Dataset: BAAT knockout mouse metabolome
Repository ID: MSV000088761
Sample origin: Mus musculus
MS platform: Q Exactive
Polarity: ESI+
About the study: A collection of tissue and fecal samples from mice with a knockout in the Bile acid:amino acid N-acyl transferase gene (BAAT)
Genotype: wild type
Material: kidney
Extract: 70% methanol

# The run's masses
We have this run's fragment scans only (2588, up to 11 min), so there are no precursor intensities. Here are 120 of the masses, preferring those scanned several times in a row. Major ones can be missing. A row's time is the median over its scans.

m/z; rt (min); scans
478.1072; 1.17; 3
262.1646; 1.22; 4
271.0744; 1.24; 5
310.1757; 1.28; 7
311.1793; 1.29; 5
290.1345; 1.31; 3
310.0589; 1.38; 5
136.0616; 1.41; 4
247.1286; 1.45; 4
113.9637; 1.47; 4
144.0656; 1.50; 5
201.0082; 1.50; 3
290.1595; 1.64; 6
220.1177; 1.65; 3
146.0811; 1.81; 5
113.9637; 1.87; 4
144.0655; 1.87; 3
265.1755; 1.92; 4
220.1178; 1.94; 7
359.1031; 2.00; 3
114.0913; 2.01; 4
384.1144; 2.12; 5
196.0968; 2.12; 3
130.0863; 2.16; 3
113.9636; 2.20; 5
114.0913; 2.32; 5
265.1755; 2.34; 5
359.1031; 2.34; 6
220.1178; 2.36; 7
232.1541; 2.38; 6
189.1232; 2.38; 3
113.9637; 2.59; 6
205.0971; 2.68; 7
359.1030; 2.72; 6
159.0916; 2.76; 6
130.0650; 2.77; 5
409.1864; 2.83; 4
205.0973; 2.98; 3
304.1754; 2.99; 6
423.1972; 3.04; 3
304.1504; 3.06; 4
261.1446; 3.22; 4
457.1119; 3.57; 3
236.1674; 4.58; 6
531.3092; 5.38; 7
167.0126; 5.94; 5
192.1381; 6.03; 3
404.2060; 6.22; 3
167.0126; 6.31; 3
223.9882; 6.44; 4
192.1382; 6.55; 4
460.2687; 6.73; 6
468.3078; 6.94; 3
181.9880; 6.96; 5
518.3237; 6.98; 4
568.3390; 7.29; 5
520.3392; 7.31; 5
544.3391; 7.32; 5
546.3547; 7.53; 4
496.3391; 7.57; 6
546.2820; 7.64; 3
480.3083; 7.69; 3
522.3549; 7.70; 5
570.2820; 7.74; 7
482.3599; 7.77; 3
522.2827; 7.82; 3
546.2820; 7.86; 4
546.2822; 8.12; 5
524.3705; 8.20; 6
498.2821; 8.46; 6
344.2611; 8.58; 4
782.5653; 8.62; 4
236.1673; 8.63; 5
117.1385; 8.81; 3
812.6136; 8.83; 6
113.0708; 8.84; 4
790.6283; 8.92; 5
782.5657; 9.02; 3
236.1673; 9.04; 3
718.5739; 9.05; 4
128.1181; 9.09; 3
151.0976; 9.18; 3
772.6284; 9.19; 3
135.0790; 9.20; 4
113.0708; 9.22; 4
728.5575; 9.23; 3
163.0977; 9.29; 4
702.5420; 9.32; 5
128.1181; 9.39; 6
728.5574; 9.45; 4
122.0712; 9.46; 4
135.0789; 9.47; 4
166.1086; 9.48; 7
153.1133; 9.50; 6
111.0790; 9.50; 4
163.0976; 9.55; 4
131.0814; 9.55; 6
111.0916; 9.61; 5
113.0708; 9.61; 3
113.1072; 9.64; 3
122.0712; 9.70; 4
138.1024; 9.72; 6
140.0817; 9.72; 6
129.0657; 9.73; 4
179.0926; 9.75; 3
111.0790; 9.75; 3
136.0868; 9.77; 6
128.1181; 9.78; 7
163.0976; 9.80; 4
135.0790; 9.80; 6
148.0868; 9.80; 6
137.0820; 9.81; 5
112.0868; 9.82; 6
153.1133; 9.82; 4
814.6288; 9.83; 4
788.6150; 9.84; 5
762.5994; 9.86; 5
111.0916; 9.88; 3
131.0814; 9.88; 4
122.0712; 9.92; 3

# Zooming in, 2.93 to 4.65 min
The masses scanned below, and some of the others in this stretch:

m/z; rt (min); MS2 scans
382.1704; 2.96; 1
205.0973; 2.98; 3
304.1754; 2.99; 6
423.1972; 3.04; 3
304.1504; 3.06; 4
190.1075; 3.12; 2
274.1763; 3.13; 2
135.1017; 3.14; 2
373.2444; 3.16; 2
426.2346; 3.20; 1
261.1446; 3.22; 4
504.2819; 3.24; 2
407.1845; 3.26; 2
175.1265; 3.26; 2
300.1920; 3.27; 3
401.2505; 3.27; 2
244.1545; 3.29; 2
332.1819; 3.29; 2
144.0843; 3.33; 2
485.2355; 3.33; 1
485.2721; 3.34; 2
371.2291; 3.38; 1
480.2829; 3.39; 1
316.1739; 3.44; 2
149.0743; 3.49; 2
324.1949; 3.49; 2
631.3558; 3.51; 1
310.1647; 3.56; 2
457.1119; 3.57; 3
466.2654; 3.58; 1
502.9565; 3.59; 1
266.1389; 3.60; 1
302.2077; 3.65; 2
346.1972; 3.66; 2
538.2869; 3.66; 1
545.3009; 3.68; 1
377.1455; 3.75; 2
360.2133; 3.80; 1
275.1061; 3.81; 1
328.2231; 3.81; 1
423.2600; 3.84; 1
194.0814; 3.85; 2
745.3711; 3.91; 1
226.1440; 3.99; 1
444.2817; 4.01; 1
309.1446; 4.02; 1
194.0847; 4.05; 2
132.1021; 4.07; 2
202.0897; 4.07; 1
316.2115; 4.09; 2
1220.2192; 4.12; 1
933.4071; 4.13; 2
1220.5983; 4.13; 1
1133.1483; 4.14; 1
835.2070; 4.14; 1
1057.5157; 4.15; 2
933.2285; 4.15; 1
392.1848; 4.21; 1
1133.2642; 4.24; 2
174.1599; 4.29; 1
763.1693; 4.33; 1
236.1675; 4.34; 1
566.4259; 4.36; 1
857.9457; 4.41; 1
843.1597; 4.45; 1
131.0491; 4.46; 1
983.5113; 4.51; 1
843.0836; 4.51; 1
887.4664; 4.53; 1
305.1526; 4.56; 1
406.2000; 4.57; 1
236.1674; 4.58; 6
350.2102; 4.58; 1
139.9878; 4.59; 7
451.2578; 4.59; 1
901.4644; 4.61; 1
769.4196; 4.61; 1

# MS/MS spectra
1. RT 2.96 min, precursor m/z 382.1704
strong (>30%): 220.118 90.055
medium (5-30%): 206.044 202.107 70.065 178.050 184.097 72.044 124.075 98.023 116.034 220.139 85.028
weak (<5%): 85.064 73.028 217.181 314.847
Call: Ion formula C15H28NO10+; adduct and structure open. Estimated probability 1.00. Likely class: Fatty Acyls.
Assigned peaks:
- m/z 70.065 C4H8N+
- m/z 72.044 C3H6NO+
- m/z 85.028 C4H5O2+
- m/z 85.064 C5H9O+
- m/z 90.055 C3H8NO2+
- m/z 98.023 C4H4NO2+
- m/z 116.034 C4H6NO3+
- m/z 124.075 C7H10NO+
- m/z 178.050 C9H8NO3+
- m/z 184.097 C9H14NO3+
- m/z 202.107 C9H16NO4+
- m/z 206.044 C10H8NO4+
- m/z 220.118 C9H18NO5+

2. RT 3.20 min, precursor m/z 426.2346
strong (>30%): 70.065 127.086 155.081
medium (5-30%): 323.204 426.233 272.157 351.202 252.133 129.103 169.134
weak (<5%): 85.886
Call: Likely formula C19H31N5O6 ([M+H]+, ion C19H32N5O6+). Estimated probability 0.97. Likely class: Polypeptides.
Assigned peaks:
- m/z 70.065 C4H8N+
- m/z 127.086 C6H11N2O+
- m/z 129.103 C6H13N2O+
- m/z 155.081 C7H11N2O2+
- m/z 169.134 C9H17N2O+
- m/z 351.202 C17H27N4O4+ loss of C2H5NO2
- m/z 426.233 C19H32N5O6+ (precursor)
Candidates for C19H31N5O6 [M+H]+, with the chance of each:
- 17% CC(C)C(NC(=O)C1CCCN1C(=O)C1CCCN1C(=O)CN)C(=O)NCC(=O)O (in silico)
- 7% CC(C)C(NC(=O)C1CCCN1C(=O)CNC(=O)C1CCCN1C(=O)CN)C(=O)O (in silico)
- 76% something else

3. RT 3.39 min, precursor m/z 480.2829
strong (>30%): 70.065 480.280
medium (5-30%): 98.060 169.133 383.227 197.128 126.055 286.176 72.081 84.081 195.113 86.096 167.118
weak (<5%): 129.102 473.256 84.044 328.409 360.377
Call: Likely formula C23H37N5O6 ([M+H]+, ion C23H38N5O6+). Estimated probability 0.93. Likely class: Polypeptides.
Assigned peaks:
- m/z 70.065 C4H8N+
- m/z 72.081 C4H10N+
- m/z 84.044 C4H6NO+
- m/z 84.081 C5H10N+
- m/z 86.096 C5H12N+
- m/z 98.060 C5H8NO+
- m/z 126.055 C6H8NO2+
- m/z 129.102 C6H13N2O+
- m/z 167.118 C9H15N2O+
- m/z 169.133 C9H17N2O+
- m/z 195.113 C10H15N2O2+
- m/z 197.128 C10H17N2O2+
- m/z 286.176 C13H24N3O4+
- m/z 480.280 C23H38N5O6+ (precursor)
Candidates for C23H37N5O6 [M+H]+, with the chance of each:
- 16% CC(NC(=O)C(NC(=O)C1CCCN1C(=O)C1CCCN1C(=O)C1CCCN1)C(C)C)C(=O)O (in silico)
- 84% something else

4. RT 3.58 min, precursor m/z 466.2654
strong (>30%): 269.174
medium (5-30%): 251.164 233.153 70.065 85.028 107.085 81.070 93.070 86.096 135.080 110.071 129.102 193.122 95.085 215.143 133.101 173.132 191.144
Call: Ion formula C21H40NO10+; adduct and structure open. Estimated probability 0.91.
Assigned peaks:
- m/z 81.070 C6H9+
- m/z 85.028 C4H5O2+
- m/z 93.070 C7H9+
- m/z 95.085 C7H11+
- m/z 107.085 C8H11+
- m/z 133.101 C10H13+
- m/z 135.080 C9H11O+
- m/z 173.132 C13H17+
- m/z 191.144 C13H19O+
- m/z 193.122 C12H17O2+
- m/z 215.143 C15H19O+
- m/z 233.153 C15H21O2+
- m/z 251.164 C15H23O3+
- m/z 269.174 C15H25O4+

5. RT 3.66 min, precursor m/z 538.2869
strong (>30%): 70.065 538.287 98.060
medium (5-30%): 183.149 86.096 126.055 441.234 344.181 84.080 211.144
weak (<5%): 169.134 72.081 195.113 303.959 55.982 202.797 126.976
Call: Likely formula C25H39N5O8 ([M+H]+, ion C25H40N5O8+). Estimated probability 0.92.
Assigned peaks:
- m/z 70.065 C4H8N+
- m/z 72.081 C4H10N+
- m/z 84.080 C5H10N+
- m/z 86.096 C5H12N+
- m/z 98.060 C5H8NO+
- m/z 126.055 C6H8NO2+
- m/z 169.134 C9H17N2O+
- m/z 183.149 C10H19N2O+
- m/z 195.113 C10H15N2O2+
- m/z 211.144 C11H19N2O2+
- m/z 344.181 C15H26N3O6+
- m/z 441.234 C20H33N4O7+ loss of C5H7NO
- m/z 538.287 C25H40N5O8+ (precursor)
Candidates for C25H39N5O8 [M+H]+, with the chance of each:
- 9% CC(C)CC(NC(=O)C1CCCN1C(=O)C1CCCN1C(=O)C1CCCN1)C(=O)NC(CC(=O)O)C(=O)O (in silico)
- 3% CCC(C)C(NC(=O)C1CCCN1C(=O)C1CCCN1C(=O)C1CCCN1)C(=O)NC(CC(=O)O)C(=O)O (in silico)
- 88% something else

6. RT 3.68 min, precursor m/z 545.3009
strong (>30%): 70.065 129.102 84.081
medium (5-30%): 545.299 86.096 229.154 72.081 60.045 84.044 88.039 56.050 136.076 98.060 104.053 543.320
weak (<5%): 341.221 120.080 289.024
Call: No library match. Formula: undetermined. By mass alone: 129.102 C6H13N2O+, 98.060 C5H8NO+, 88.039 C3H6NO2+, 86.096 C5H12N+, 84.081 C5H10N+, 84.044 C4H6NO+, 72.081 C4H10N+, 70.065 C4H8N+, 60.045 C2H6NO+, 56.050 C3H6N+. Commonly read as 86.096 (leucine or isoleucine immonium), 84.081 (lysine or pipecolate immonium), 70.065 (proline immonium), though other structures fit.

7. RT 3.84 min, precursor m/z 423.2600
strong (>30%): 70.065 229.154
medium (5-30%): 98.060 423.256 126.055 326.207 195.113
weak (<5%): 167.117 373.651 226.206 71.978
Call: Likely formula C21H34N4O5 ([M+H]+, ion C21H35N4O5+). Estimated probability 0.99.
Assigned peaks:
- m/z 70.065 C4H8N+
- m/z 98.060 C5H8NO+
- m/z 126.055 C6H8NO2+
- m/z 167.117 C9H15N2O+
- m/z 195.113 C10H15N2O2+
- m/z 229.154 C11H21N2O3+
- m/z 326.207 C16H28N3O4+ loss of C5H7NO
- m/z 423.256 C21H35N4O5+ (precursor)
Candidates for C21H34N4O5 [M+H]+, with the chance of each:
- 9% CC(C)CC(NC(=O)C1CCCN1C(=O)C1CCCN1C(=O)C1CCCN1)C(=O)O (in silico)
- 9% CCC(C)C(NC(=O)C1CCCN1C(=O)C1CCCN1C(=O)C1CCCN1)C(=O)O (in silico)
- 82% something else

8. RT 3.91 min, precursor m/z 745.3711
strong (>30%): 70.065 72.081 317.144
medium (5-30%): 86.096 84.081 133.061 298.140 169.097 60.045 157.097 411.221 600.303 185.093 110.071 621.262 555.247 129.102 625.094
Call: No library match. Formula: undetermined. By mass alone: 169.097 C8H13N2O2+, 157.097 C7H13N2O2+, 129.102 C6H13N2O+, 110.071 C5H8N3+, 86.096 C5H12N+, 84.081 C5H10N+, 72.081 C4H10N+, 70.065 C4H8N+, 60.045 C2H6NO+. Commonly read as 86.096 (leucine or isoleucine immonium), 84.081 (lysine or pipecolate immonium), 70.065 (proline immonium), though other structures fit.

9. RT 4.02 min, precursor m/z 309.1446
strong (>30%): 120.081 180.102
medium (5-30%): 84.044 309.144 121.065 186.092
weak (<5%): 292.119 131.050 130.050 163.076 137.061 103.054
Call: Likely formula C15H20N2O5 ([M+H]+, ion C15H21N2O5+). Estimated probability 1.00.
Assigned peaks:
- m/z 84.044 C4H6NO+
- m/z 120.081 C8H10N+
- m/z 121.065 C8H9O+
- m/z 180.102 C10H14NO2+
- m/z 186.092 C12H12NO+
- m/z 309.144 C15H21N2O5+ (precursor)
Candidates for C15H20N2O5 [M+H]+, with the chance of each:
- 23% COC(=O)C(Cc1ccccc1)NC(=O)CCC(N)C(=O)O (in silico)
- 77% something else

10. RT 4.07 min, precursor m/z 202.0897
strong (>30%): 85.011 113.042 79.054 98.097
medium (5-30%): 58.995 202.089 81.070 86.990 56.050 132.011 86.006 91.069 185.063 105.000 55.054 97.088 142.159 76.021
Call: Likely formula C9H15NO2S ([M+H]+, ion C9H16NO2S+). Estimated probability 0.73.
Assigned peaks:
- m/z 55.054 C4H7+
- m/z 56.050 C3H6N+
- m/z 58.995 C2H3S+
- m/z 76.021 C2H6NS+
- m/z 79.054 C6H7+
- m/z 81.070 C6H9+
- m/z 85.011 C4H5S+
- m/z 86.006 C3H4NS+
- m/z 86.990 C3H3OS+
- m/z 98.097 C6H12N+
- m/z 105.000 C3H5O2S+ loss of C6H11N
- m/z 113.042 C6H9S+ loss of C3H7NO2
- m/z 132.011 C4H6NO2S+ loss of C5H10
- m/z 185.063 C9H13O2S+ loss of NH3
- m/z 202.089 C9H16NO2S+ (precursor)
Candidates for C9H15NO2S [M+H]+, with the chance of each:
- 14% C=CCCCC1NC(C(=O)O)CS1 (in silico)
- 86% something else

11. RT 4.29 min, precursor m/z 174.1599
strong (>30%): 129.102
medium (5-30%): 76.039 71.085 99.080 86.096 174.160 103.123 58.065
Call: Ion formula probably C8H20N3O+. Estimated probability 0.73.
Assigned peaks:
- m/z 58.065 C3H8N+
- m/z 71.085 C5H11+
- m/z 86.096 C5H12N+ loss of C3H8N2O
- m/z 99.080 C6H11O+ loss of C2H9N3
- m/z 103.123 C5H15N2+ loss of C3H5NO
- m/z 129.102 C6H13N2O+ loss of C2H7N
- m/z 174.160 C8H20N3O+ (precursor)

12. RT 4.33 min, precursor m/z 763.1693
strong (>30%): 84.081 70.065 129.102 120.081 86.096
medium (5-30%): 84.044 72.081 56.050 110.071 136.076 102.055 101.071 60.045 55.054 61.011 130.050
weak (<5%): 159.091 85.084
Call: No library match. Formula: undetermined. By mass alone: 136.076 C8H10NO+, 130.050 C5H8NO3+, 129.102 C6H13N2O+, 120.081 C8H10N+, 110.071 C5H8N3+, 102.055 C4H8NO2+, 101.071 C4H9N2O+, 86.096 C5H12N+, 84.081 C5H10N+, 84.044 C4H6NO+, 72.081 C4H10N+, 70.065 C4H8N+, 60.045 C2H6NO+, 56.050 C3H6N+, 55.054 C4H7+. Commonly read as 120.081 (phenylalanine immonium), 86.096 (leucine or isoleucine immonium), 84.081 (lysine or pipecolate immonium), though other structures fit.

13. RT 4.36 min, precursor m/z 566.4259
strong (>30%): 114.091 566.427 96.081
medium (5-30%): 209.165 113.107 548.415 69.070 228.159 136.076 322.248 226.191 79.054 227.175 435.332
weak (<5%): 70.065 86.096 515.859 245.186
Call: Ion formula probably C30H56N5O5+. Estimated probability 0.59.
Assigned peaks:
- m/z 69.070 C5H9+
- m/z 70.065 C4H8N+
- m/z 79.054 C6H7+
- m/z 86.096 C5H12N+
- m/z 96.081 C6H10N+
- m/z 113.107 C6H13N2+
- m/z 114.091 C6H12NO+
- m/z 136.076 C8H10NO+
- m/z 209.165 C12H21N2O+
- m/z 226.191 C12H24N3O+
- m/z 227.175 C12H23N2O2+
- m/z 228.159 C12H22NO3+
- m/z 245.186 C12H25N2O3+
- m/z 322.248 C18H32N3O2+
- m/z 435.332 C24H43N4O3+
- m/z 548.415 C30H54N5O4+ loss of H2O
- m/z 566.427 C30H56N5O5+ (precursor)
Candidates for C30H55N5O5 [M+H]+, with the chance of each:
- 48% O=C1CCCCCNC(=O)CCCCCNC(=O)CCCCCNC(=O)CCCCCNC(=O)CCCCCN1
- 52% something else

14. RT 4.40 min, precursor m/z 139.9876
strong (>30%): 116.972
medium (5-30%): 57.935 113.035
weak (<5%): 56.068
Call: Likely inorganic or metal-containing ion. Estimated probability 0.65.

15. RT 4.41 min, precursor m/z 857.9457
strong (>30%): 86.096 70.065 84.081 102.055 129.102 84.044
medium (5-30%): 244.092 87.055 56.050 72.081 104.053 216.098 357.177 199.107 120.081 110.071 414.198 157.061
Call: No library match. Formula: undetermined. By mass alone: 157.061 C6H9N2O3+, 129.102 C6H13N2O+, 120.081 C8H10N+, 110.071 C5H8N3+, 102.055 C4H8NO2+, 87.055 C3H7N2O+, 86.096 C5H12N+, 84.081 C5H10N+, 84.044 C4H6NO+, 72.081 C4H10N+, 70.065 C4H8N+, 56.050 C3H6N+. Commonly read as 86.096 (leucine or isoleucine immonium), 84.081 (lysine or pipecolate immonium), 84.044 (glutamate or glutamine fragment), though other structures fit.

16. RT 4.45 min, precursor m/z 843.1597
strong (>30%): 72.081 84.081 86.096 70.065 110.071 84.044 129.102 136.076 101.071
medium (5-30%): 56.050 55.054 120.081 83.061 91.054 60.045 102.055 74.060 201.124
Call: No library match. Formula: undetermined. By mass alone: 136.076 C8H10NO+, 129.102 C6H13N2O+, 120.081 C8H10N+, 110.071 C5H8N3+, 102.055 C4H8NO2+, 101.071 C4H9N2O+, 91.054 C7H7+, 86.096 C5H12N+, 84.081 C5H10N+, 84.044 C4H6NO+, 83.061 C4H7N2+, 74.060 C3H8NO+, 72.081 C4H10N+, 70.065 C4H8N+, 60.045 C2H6NO+, 56.050 C3H6N+, 55.054 C4H7+. Commonly read as 136.076 (tyrosine immonium), 120.081 (phenylalanine immonium), 110.071 (histidine immonium), though other structures fit.

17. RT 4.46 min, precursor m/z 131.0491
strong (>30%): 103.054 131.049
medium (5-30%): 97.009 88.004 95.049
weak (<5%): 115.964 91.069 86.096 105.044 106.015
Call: [M+H-H2O]+ of C9H8O2; best candidate, uncertain: Cinnamic acid, O=C(O)C=Cc1ccccc1. Estimated probability 0.68.
Assigned peaks:
- m/z 103.054 C8H7+ loss of CO
- m/z 131.049 C9H7O+ (precursor)
Candidates for C9H8O2 [M+H-H2O]+, with the chance of each:
- 68% Cinnamic acid, O=C(O)C=Cc1ccccc1
- 32% something else

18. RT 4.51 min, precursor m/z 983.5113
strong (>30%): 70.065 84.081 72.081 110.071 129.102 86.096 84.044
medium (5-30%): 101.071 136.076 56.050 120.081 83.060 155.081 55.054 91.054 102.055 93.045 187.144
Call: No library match. Formula: undetermined. By mass alone: 155.081 C7H11N2O2+, 136.076 C8H10NO+, 129.102 C6H13N2O+, 120.081 C8H10N+, 110.071 C5H8N3+, 102.055 C4H8NO2+, 101.071 C4H9N2O+, 93.045 C5H5N2+, 91.054 C7H7+, 86.096 C5H12N+, 84.081 C5H10N+, 84.044 C4H6NO+, 83.060 C4H7N2+, 72.081 C4H10N+, 70.065 C4H8N+, 56.050 C3H6N+, 55.054 C4H7+. Commonly read as 136.076 (tyrosine immonium), 120.081 (phenylalanine immonium), 110.071 (histidine immonium), though other structures fit.

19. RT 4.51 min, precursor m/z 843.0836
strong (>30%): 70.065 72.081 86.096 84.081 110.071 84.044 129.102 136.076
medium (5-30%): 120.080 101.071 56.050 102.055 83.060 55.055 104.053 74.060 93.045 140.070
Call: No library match. Formula: undetermined. By mass alone: 140.070 C7H10NO2+, 136.076 C8H10NO+, 129.102 C6H13N2O+, 120.080 C8H10N+, 110.071 C5H8N3+, 102.055 C4H8NO2+, 101.071 C4H9N2O+, 93.045 C5H5N2+, 86.096 C5H12N+, 84.081 C5H10N+, 84.044 C4H6NO+, 83.060 C4H7N2+, 74.060 C3H8NO+, 72.081 C4H10N+, 70.065 C4H8N+, 56.050 C3H6N+, 55.055 C4H7+. Commonly read as 136.076 (tyrosine immonium), 120.080 (phenylalanine immonium), 110.071 (histidine immonium), though other structures fit.

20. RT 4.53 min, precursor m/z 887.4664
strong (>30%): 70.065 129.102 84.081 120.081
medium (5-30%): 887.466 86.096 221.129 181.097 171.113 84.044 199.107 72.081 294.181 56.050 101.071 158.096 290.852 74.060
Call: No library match. Formula: undetermined. By mass alone: 171.113 C8H15N2O2+, 158.096 C11H12N+, 129.102 C6H13N2O+, 120.081 C8H10N+, 101.071 C4H9N2O+, 86.096 C5H12N+, 84.081 C5H10N+, 84.044 C4H6NO+, 74.060 C3H8NO+, 72.081 C4H10N+, 70.065 C4H8N+, 56.050 C3H6N+. Commonly read as 120.081 (phenylalanine immonium), 86.096 (leucine or isoleucine immonium), 84.081 (lysine or pipecolate immonium), though other structures fit.

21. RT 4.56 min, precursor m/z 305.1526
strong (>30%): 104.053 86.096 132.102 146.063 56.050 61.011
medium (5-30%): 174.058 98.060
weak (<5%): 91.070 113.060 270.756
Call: [M+H]+ of C13H24N2O4S; a weak lead is N-acetyl-methionyl-leucine, CSCCC(NC(C)=O)C(=O)NC(CC(C)C)C(=O)O or something close to it. Estimated probability 0.51. Likely class: Carboxylic acids and derivatives.
Assigned peaks:
- m/z 56.050 C3H6N+
- m/z 61.011 C2H5S+
- m/z 86.096 C5H12N+
- m/z 98.060 C5H8NO+
- m/z 104.053 C4H10NS+
- m/z 132.102 C6H14NO2+
- m/z 146.063 C6H12NOS+
- m/z 174.058 C7H12NO2S+
Candidates for C13H24N2O4S [M+H]+, with the chance of each:
- 42% N-acetyl-methionyl-leucine, CSCCC(NC(C)=O)C(=O)NC(CC(C)C)C(=O)O
- 10% N-acetyl-methionyl-isoleucine, CCC(C)C(NC(=O)C(CCSC)NC(C)=O)C(=O)O
- 48% something else

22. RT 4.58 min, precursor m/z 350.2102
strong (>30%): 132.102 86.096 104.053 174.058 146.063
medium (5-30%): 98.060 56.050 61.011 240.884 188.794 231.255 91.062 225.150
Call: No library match. Formula candidates: C15H32N3O4S+, score 0.73. The first would be C15H31N3O4S as [M+H]+. Assuming C15H32N3O4S+: peaks explained: 174.058 C7H12NO2S+, 146.063 C6H12NOS+, 132.102 C6H14NO2+, 104.053 C4H10NS+, 98.060 C5H8NO+, 86.096 C5H12N+, 61.011 C2H5S+, 56.050 C3H6N+.

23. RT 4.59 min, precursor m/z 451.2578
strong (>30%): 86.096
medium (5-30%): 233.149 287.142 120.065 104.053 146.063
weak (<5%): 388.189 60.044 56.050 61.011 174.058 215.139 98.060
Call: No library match. Formula candidates: C19H39N4O6S+, score 0.52. The first would be C19H38N4O6S as [M+H]+. Assuming C19H39N4O6S+: fragment formulas: 388.189 C17H30N3O5S+, 287.142 C13H23N2O3S+, 233.149 C10H21N2O4+, 146.063 C6H12NOS+, 120.065 C4H10NO3+, 104.053 C4H10NS+, 86.096 C5H12N+, 60.044 C2H6NO+.

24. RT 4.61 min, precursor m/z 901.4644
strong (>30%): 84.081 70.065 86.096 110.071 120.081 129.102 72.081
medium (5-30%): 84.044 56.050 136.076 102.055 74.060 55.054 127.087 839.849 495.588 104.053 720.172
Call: Ion formula probably C41H66N8NaO13+. This ion alone may not settle the call. Estimated probability 0.58.
Assigned peaks:
- m/z 55.054 C4H7+
- m/z 56.050 C3H6N+
- m/z 70.065 C4H8N+
- m/z 72.081 C4H10N+
- m/z 74.060 C3H8NO+
- m/z 84.044 C4H6NO+
- m/z 84.081 C5H10N+
- m/z 86.096 C5H12N+
- m/z 102.055 C4H8NO2+
- m/z 110.071 C5H8N3+
- m/z 120.081 C8H10N+
- m/z 127.087 C6H11N2O+
- m/z 129.102 C6H13N2O+
- m/z 136.076 C8H10NO+

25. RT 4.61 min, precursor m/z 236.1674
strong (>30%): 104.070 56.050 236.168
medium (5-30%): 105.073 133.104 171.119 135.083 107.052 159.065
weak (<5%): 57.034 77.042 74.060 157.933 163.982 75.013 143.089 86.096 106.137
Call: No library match. Formula candidates: C11H26NO2S+, score 0.84. The first would be C11H25NO2S as [M+H]+. Assuming C11H26NO2S+: assigned ions: 171.119 C10H19S+, 135.083 C6H15OS+, 133.104 C7H17S+, 107.052 C4H11OS+, 104.070 C4H10NO2+, 57.034 C3H5O+, 56.050 C3H6N+.

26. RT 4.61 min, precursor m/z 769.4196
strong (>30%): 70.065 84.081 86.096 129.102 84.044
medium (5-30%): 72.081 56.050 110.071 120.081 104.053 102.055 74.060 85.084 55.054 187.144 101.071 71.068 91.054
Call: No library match. Formula: undetermined. By mass alone: 129.102 C6H13N2O+, 120.081 C8H10N+, 110.071 C5H8N3+, 102.055 C4H8NO2+, 101.071 C4H9N2O+, 91.054 C7H7+, 86.096 C5H12N+, 84.081 C5H10N+, 84.044 C4H6NO+, 74.060 C3H8NO+, 72.081 C4H10N+, 70.065 C4H8N+, 56.050 C3H6N+, 55.054 C4H7+. Commonly read as 110.071 (histidine immonium), 86.096 (leucine or isoleucine immonium), 84.081 (lysine or pipecolate immonium), though other structures fit.

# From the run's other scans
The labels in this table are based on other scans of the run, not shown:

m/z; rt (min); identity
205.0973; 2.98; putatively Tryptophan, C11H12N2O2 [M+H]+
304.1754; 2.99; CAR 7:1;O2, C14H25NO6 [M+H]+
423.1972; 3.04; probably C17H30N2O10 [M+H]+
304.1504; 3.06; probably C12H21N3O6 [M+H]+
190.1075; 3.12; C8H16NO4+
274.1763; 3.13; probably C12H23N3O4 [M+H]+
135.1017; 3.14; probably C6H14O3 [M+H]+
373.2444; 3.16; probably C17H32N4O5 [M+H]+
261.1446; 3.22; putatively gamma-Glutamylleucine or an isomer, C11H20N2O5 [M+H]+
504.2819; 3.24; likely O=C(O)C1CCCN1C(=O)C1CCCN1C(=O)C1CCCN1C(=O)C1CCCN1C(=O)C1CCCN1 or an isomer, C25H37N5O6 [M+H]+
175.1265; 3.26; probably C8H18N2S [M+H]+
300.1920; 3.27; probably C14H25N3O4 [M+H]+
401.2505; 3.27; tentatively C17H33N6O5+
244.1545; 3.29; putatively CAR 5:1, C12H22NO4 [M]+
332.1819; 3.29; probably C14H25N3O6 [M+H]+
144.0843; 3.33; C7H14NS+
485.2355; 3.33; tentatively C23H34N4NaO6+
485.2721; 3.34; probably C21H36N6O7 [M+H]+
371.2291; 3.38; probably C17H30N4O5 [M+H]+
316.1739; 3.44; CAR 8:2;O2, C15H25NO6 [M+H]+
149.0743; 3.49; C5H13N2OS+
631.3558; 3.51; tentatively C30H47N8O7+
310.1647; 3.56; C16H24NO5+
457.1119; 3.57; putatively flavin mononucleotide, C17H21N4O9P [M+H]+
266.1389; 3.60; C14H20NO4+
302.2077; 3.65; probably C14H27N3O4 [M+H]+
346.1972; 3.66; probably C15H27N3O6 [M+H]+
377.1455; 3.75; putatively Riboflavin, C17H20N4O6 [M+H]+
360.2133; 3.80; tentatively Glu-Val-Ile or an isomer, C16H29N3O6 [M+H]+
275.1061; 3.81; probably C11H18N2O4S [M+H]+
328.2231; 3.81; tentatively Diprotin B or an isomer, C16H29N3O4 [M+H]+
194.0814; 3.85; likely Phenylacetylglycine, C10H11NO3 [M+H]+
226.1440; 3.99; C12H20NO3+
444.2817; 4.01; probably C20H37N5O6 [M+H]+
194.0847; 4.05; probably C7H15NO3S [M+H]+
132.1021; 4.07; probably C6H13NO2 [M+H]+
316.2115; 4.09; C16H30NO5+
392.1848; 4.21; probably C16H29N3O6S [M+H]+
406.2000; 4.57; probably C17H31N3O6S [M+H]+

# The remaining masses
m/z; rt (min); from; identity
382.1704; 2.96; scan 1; C15H28NO10+
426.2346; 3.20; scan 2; probably C19H31N5O6 [M+H]+
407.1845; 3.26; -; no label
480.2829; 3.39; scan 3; probably C23H37N5O6 [M+H]+
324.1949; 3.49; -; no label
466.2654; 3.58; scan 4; C21H40NO10+
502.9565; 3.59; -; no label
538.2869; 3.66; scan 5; probably C25H39N5O8 [M+H]+
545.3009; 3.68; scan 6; no label
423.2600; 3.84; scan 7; probably C21H34N4O5 [M+H]+
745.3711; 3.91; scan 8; no label
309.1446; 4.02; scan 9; probably C15H20N2O5 [M+H]+
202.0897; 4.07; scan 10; probably C9H15NO2S [M+H]+
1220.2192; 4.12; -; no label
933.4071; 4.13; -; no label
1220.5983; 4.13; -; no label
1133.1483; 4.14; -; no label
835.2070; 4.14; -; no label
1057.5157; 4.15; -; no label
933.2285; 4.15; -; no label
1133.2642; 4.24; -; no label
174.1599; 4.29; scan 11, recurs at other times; tentatively C8H20N3O+ (perhaps background, or a peak's tail)
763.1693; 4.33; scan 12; no label
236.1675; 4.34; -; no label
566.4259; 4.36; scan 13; tentatively C30H56N5O5+
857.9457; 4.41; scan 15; no label
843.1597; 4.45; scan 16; no label
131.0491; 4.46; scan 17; tentatively Cinnamic acid, C9H8O2 [M+H-H2O]+
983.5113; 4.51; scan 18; no label
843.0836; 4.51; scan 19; no label
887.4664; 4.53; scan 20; no label
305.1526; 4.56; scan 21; tentatively N-acetyl-methionyl-leucine or an isomer, C13H24N2O4S [M+H]+
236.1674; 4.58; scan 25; no label
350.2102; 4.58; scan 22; no label
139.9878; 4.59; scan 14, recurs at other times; probably an inorganic or metal-containing ion (perhaps background, or a peak's tail)
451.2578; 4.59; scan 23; no label
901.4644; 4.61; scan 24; tentatively C41H66N8NaO13+
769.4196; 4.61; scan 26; no label